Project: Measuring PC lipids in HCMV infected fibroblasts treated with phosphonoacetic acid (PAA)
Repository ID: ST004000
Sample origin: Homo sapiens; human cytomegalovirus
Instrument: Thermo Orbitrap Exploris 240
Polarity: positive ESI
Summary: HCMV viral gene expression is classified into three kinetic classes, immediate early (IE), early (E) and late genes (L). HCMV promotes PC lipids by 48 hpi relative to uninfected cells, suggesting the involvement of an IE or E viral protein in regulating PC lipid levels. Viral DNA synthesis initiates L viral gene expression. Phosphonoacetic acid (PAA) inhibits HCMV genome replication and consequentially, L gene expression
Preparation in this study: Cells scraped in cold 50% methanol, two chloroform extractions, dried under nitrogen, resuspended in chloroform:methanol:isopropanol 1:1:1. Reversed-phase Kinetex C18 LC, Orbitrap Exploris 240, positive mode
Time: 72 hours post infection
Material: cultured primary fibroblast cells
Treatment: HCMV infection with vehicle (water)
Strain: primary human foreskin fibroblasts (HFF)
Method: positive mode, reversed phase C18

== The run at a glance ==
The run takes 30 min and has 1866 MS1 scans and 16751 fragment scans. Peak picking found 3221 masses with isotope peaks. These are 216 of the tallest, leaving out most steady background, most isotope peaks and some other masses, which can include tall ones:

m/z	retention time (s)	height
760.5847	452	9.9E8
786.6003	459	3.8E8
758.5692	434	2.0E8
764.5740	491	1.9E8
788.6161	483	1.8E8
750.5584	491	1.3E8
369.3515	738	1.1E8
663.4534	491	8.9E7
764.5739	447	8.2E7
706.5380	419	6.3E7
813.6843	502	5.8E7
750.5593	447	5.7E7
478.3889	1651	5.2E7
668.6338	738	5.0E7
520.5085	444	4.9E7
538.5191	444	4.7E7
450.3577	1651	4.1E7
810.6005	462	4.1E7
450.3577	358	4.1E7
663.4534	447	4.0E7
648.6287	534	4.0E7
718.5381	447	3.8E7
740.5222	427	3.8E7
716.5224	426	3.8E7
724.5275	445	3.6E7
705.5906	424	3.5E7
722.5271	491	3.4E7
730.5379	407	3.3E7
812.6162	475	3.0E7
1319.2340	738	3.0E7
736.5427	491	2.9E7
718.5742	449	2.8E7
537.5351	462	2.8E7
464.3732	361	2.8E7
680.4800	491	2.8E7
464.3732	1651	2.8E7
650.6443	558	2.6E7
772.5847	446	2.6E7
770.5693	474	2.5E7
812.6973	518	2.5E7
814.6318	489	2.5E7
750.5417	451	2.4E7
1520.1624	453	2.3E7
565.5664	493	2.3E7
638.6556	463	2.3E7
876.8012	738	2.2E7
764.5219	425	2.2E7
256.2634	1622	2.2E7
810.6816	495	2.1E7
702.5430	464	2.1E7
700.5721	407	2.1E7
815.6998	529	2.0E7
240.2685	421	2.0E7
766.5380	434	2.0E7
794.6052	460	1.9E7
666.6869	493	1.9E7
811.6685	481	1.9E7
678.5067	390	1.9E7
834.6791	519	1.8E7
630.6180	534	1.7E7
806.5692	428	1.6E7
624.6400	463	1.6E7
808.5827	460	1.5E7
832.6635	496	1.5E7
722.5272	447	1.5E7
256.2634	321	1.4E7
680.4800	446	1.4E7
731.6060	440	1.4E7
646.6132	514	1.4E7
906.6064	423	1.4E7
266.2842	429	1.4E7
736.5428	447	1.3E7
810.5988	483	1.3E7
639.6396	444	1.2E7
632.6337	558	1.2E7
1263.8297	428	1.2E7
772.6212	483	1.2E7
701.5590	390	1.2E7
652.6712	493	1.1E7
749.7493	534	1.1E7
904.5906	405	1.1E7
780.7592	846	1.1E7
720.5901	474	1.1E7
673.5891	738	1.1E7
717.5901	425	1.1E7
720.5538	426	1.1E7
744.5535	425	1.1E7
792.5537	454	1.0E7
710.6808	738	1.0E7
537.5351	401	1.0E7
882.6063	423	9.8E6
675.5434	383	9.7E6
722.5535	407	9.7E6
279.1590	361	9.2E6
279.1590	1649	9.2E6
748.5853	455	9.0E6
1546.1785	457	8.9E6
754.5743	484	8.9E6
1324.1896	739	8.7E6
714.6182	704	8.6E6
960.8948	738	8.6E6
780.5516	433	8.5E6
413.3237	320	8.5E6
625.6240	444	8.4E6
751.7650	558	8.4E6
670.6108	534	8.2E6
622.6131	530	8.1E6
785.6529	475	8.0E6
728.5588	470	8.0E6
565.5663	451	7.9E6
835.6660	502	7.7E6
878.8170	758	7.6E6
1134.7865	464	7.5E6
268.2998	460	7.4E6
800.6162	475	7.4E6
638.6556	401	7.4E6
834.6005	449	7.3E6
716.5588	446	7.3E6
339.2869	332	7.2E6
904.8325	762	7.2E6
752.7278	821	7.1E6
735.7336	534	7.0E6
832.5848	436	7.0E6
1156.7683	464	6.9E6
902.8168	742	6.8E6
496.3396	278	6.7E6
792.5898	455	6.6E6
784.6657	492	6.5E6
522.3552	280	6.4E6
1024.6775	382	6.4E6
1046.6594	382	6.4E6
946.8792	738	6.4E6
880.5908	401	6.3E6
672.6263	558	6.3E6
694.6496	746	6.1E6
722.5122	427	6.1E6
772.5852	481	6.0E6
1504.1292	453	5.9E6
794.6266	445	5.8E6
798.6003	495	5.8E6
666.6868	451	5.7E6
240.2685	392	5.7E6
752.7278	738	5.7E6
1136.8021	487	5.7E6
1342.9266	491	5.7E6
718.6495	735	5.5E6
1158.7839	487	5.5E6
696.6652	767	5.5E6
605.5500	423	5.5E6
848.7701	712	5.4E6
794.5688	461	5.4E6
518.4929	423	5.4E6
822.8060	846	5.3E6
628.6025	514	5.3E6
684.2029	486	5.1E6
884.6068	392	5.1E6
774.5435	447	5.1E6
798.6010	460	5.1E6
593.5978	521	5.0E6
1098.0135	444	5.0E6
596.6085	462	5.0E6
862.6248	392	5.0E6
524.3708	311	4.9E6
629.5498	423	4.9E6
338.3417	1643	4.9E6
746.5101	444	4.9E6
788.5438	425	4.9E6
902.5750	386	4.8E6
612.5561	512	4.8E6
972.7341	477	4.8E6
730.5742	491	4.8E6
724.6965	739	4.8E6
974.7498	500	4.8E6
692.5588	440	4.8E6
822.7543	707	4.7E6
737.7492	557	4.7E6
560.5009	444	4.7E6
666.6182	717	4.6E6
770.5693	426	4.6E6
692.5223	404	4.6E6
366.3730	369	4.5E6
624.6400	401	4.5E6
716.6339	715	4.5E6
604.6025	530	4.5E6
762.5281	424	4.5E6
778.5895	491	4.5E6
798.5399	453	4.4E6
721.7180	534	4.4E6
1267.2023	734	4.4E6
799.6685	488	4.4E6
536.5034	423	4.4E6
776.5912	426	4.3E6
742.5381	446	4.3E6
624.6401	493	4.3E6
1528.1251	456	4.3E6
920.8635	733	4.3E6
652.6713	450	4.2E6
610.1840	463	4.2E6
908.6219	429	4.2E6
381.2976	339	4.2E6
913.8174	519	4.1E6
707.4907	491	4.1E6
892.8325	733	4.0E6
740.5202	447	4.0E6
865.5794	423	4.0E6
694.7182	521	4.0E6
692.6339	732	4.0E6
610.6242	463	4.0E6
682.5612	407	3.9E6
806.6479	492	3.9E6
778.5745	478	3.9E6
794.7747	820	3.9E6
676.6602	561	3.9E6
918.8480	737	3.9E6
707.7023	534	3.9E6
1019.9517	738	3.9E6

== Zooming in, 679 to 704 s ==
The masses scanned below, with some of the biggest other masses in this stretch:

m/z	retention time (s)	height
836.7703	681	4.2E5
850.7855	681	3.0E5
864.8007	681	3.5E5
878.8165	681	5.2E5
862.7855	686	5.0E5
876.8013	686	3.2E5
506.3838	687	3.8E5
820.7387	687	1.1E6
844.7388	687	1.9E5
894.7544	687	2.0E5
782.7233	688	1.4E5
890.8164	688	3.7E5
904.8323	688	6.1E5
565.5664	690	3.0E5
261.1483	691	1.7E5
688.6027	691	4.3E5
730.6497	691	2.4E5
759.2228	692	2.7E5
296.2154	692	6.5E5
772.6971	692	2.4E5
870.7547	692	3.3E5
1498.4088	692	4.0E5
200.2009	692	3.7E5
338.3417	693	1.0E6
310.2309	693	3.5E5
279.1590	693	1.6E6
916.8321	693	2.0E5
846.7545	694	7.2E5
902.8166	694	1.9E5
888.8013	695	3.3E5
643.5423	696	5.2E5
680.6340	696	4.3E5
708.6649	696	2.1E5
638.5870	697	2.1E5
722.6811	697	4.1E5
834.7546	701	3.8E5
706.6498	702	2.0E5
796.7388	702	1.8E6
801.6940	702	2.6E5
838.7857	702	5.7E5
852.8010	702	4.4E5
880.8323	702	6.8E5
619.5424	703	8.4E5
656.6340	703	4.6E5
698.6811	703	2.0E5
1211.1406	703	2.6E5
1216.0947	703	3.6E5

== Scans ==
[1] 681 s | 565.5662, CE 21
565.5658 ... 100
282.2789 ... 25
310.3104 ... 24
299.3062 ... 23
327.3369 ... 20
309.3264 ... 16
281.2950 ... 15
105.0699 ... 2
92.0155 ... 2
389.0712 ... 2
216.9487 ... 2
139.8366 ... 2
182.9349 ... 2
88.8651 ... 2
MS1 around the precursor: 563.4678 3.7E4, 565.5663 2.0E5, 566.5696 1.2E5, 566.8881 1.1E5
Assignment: Likely N-[2-(hexadecanoylamino)ethyl]octadecanamide, CCCCCCCCCCCCCCCCCC(=O)NCCNC(=O)CCCCCCCCCCCCCCC or a close isomer (C36H72N2O2, [M+H]+). (p = 0.72).
Assigned peaks: 565.5658 C36H73N2O2+ precursor; 327.3369 C20H43N2O+; 310.3104 C20H40NO+; 309.3264 C20H41N2+; 299.3062 C18H39N2O+; 282.2789 C18H36NO+; 281.2950 C18H37N2+; 105.0699 C8H9+

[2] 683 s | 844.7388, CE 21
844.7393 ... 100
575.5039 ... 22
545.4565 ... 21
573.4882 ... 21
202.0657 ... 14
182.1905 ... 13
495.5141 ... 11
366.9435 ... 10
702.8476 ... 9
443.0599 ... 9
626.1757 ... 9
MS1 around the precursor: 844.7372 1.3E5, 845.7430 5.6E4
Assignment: Best ion formula, uncertain: C53H98NO6+. (p = 0.83). Likely class: Glycerolipids.
Assigned peaks: 844.7393 C53H98NO6+ precursor; 575.5039 C37H67O4+; 573.4882 C37H65O4+; 545.4565 C35H61O4+; 495.5141 C33H67O2+; 202.0657 C15H8N+; 182.1905 C12H24N+

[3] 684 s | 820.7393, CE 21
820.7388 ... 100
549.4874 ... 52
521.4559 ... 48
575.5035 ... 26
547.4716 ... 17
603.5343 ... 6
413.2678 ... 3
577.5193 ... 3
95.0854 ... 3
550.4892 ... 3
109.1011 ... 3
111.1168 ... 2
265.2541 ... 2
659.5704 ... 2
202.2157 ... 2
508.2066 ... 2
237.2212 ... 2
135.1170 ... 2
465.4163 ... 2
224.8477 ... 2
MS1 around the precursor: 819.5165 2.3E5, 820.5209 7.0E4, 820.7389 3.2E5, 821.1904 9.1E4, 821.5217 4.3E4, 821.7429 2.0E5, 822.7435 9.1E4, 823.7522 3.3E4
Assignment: Lipid: TG 48:2 (C51H94O6, [M+NH4]+). Only the total of carbons and double bonds is known.
Assigned peaks: 820.7388 C51H98NO6+ precursor; 603.5343 C39H71O4+; 577.5193 C37H69O4+; 575.5035 C37H67O4+; 549.4874 C35H65O4+; 547.4716 C35H63O4+; 521.4559 C33H61O4+; 111.1168 C8H15+; 109.1011 C8H13+; 95.0854 C7H11+

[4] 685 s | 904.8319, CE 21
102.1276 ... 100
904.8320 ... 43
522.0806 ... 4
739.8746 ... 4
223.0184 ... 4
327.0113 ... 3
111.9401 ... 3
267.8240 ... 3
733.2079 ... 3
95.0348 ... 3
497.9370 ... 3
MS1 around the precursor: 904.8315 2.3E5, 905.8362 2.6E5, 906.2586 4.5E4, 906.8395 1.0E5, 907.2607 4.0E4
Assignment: Best ion formula, uncertain: C57H110NO6+. (p = 0.51)

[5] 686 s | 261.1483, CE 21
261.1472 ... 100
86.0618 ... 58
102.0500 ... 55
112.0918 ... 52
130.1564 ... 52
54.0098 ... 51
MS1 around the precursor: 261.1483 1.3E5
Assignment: Best ion formula, uncertain: C16H21O3+. A better scan would help confirm this.

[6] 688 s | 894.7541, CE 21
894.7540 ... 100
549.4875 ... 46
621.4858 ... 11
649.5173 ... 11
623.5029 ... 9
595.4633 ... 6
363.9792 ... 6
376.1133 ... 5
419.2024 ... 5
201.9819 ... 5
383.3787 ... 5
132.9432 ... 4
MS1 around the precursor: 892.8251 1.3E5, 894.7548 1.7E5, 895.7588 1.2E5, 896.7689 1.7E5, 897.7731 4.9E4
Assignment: Level 3: TG 54:7 | C57H96O6 | [M+NH4]+.
Assigned peaks: 894.7540 C57H100NO6+ precursor; 649.5173 C43H69O4+; 623.5029 C41H67O4+; 621.4858 C41H65O4+; 549.4875 C35H65O4+

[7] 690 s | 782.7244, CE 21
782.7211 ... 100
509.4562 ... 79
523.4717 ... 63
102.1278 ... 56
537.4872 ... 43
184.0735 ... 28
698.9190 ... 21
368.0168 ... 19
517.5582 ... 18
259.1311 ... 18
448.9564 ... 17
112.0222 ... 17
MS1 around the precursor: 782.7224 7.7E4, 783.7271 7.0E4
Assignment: Formula only (level 4): ion C48H96NO6+; adduct uncertain.
Assigned peaks: 782.7211 C48H96NO6+ precursor; 537.4872 C34H65O4+; 523.4717 C33H63O4+; 509.4562 C32H61O4+; 102.1278 C6H16N+

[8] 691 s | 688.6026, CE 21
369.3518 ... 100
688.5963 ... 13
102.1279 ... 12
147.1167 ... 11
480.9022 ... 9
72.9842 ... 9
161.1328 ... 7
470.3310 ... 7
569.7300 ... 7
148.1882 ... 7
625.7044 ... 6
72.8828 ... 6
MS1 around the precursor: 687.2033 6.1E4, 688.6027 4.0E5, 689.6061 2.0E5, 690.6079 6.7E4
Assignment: The ion is C47H78NO2+. (p = 1.00). Likely class: Steroids and steroid derivatives.
Assigned peaks: 688.5963 C47H78NO2+ precursor; 369.3518 C27H45+; 161.1328 C12H17+; 147.1167 C11H15+

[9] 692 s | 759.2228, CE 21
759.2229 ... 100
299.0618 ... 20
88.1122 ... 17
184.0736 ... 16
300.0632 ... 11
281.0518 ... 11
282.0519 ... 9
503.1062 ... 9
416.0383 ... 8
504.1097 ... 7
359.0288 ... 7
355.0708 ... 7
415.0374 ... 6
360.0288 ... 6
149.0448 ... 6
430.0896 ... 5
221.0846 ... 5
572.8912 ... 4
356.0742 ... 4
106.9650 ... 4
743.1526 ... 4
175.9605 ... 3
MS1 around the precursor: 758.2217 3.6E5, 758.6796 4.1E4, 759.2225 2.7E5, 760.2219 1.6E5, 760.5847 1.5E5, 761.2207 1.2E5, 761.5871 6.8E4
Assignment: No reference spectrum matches. No formula scored well.

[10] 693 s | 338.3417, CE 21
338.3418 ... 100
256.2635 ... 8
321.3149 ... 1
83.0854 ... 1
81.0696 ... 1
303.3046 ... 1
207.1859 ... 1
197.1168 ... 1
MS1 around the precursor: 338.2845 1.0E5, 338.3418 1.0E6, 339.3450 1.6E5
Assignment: C22H44NO+; most likely C22H43NO as [M+H]+. No structure assigned. (p = 0.74).
Ranked candidates for C22H43NO [M+H]+: N-cyclohexylhexadecanamide, CCCCCCCCCCCCCCCC(=O)NC1CCCCC1 (0.11); not listed (0.89)
Assigned peaks: 338.3418 C22H44NO+ precursor; 321.3149 C22H41O+ loss of NH3; 303.3046 C22H39+ loss of H2O + NH3; 256.2635 C16H34NO+ loss of C6H10; 83.0854 C6H11+; 81.0696 C6H9+

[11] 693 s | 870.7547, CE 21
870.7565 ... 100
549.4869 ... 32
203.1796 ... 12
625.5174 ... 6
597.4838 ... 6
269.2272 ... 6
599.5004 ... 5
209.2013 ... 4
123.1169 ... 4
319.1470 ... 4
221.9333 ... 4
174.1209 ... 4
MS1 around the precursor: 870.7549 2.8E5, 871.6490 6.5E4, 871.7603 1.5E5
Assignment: C55H100NO6+; most likely C55H96O6 as [M+NH4]+. No structure assigned. (p = 0.96). Likely class: Glycerolipids.
Assigned peaks: 870.7565 C55H100NO6+ precursor; 625.5174 C41H69O4+; 549.4869 C35H65O4+; 269.2272 C20H29+; 203.1796 C15H23+; 123.1169 C9H15+

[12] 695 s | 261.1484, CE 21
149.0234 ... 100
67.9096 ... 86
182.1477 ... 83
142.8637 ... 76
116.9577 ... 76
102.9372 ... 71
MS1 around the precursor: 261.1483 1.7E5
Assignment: Best ion formula, uncertain: C16H21O3+.

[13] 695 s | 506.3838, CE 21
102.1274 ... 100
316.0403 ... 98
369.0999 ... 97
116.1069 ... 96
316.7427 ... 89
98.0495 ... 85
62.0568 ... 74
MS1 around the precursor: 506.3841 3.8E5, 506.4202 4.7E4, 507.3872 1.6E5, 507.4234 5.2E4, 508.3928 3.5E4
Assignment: Best ion formula, uncertain: C30H52NO5+. Much of the strong signal is not assigned to this ion.

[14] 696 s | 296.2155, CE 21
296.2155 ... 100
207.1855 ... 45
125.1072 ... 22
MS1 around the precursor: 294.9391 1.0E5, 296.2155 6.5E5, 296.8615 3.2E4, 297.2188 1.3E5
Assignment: Best ion formula, uncertain: C16H30N3S+. (p = 0.52).
Assigned peaks: 296.2155 C16H30N3S+ precursor; 207.1855 C13H23N2+ loss of C3H7NS; 125.1072 C7H13N2+

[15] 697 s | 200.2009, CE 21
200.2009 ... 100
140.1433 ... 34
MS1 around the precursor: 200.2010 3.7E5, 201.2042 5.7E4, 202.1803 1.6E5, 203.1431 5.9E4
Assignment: C12H26NO+; most likely C12H25NO as [M+H]+. No structure assigned. (p = 0.76).
Assigned peaks: 200.2009 C12H26NO+ precursor; 140.1433 C9H18N+ loss of C3H8O

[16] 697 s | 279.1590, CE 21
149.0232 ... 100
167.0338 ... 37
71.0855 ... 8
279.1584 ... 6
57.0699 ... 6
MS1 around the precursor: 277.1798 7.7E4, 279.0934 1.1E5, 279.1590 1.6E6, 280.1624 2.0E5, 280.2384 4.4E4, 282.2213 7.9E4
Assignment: Tentatively MEHP, CCCCC(CC)COC(=O)c1ccccc1C(=O)O (C16H22O4, [M+H]+). (p = 0.67). Likely class: Benzene and substituted derivatives.
Ranked candidates for C16H22O4 [M+H]+: MEHP, CCCCC(CC)COC(=O)c1ccccc1C(=O)O (0.67); Octyl hydrogen phthalate, CCCCCCCCOC(=O)c1ccccc1C(=O)O (0.04); not listed (0.29)
Assigned peaks: 279.1584 C16H23O4+ precursor; 167.0338 C8H7O4+; 149.0232 C8H5O3+; 71.0855 C5H11+; 57.0699 C4H9+

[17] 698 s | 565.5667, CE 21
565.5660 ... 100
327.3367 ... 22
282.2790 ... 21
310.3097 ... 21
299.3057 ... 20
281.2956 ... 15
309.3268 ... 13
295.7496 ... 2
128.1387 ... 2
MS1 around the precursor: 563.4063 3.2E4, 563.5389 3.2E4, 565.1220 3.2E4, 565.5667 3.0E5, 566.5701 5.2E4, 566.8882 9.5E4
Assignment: Likely N-[2-(hexadecanoylamino)ethyl]octadecanamide, CCCCCCCCCCCCCCCCCC(=O)NCCNC(=O)CCCCCCCCCCCCCCC or a close isomer (C36H72N2O2, [M+H]+). (p = 0.72). Likely class: Fatty Acyls.
Assigned peaks: 565.5660 C36H73N2O2+ precursor; 327.3367 C20H43N2O+; 310.3097 C20H40NO+; 309.3268 C20H41N2+; 299.3057 C18H39N2O+; 282.2790 C18H36NO+; 281.2956 C18H37N2+

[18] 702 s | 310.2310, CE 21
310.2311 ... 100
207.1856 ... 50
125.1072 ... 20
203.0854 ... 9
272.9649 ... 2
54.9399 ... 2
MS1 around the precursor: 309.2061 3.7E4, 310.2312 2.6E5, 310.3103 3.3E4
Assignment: Tentatively N,N'-dicyclohexylthiomorpholine-4-carboximidamide, C1CCC(N=C(NC2CCCCC2)N2CCSCC2)CC1 (C17H31N3S, [M+H]+). A better scan would help confirm this. (p = 0.52).
Ranked candidates for C17H31N3S [M+H]+: N,N'-dicyclohexylthiomorpholine-4-carboximidamide, C1CCC(N=C(NC2CCCCC2)N2CCSCC2)CC1 (0.52); not listed (0.48)
Assigned peaks: 310.2311 C17H32N3S+ precursor; 207.1856 C13H23N2+; 125.1072 C7H13N2+

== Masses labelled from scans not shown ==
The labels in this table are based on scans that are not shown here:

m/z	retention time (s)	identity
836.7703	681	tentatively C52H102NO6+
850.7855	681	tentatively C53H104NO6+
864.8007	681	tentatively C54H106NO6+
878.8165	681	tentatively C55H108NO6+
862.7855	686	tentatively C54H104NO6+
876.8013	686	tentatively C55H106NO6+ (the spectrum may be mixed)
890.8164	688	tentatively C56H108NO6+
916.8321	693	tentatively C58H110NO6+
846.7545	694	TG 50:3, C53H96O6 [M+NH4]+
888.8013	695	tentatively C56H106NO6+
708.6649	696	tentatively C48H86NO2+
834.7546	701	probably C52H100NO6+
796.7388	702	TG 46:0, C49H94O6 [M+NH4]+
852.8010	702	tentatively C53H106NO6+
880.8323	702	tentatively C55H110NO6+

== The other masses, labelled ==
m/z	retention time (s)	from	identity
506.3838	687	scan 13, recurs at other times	tentatively C30H52NO5+ (the spectrum may be mixed) (perhaps background, or a peak's tail)
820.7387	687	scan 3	TG 48:2, C51H94O6 [M+NH4]+
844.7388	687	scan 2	tentatively C53H98NO6+
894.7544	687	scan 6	TG 54:7, C57H96O6 [M+NH4]+
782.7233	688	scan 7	C48H96NO6+
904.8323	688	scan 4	tentatively C57H110NO6+
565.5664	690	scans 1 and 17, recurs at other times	likely N-[2-(hexadecanoylamino)ethyl]octadecanamide or an isomer, C36H72N2O2 [M+H]+, usually a lab contaminant (perhaps background, or a peak's tail)
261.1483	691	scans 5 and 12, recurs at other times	tentatively C16H21O3+ (perhaps background, or a peak's tail)
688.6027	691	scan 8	C47H78NO2+
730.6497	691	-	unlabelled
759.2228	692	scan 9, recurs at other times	unlabelled (perhaps background, or a peak's tail)
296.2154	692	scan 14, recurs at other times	tentatively C16H30N3S+ (perhaps background, or a peak's tail)
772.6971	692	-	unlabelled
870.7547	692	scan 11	probably C55H96O6 [M+NH4]+
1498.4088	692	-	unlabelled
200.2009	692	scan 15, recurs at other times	probably C12H25NO [M+H]+ (perhaps background, or a peak's tail)
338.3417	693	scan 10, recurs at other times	probably C22H43NO [M+H]+ (perhaps background, or a peak's tail)
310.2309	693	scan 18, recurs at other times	tentatively N,N'-dicyclohexylthiomorpholine-4-carboximidamide, C17H31N3S [M+H]+ (perhaps background, or a peak's tail)
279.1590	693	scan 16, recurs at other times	tentatively MEHP, C16H22O4 [M+H]+, usually a lab contaminant (perhaps background, or a peak's tail)
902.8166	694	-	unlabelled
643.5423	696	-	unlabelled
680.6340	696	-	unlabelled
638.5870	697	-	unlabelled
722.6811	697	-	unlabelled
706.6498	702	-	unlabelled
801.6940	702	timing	probably [M+Na]+ of the molecule that gives 796.7388 (TG 46:0)
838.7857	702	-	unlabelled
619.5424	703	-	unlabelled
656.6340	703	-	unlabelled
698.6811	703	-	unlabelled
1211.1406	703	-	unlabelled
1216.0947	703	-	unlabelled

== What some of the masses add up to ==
- At 702 s, 2 masses probably come from one molecule, TG 46:0 (C49H94O6): 796.7388 [M+NH4]+ and 801.6940 [M+Na]+.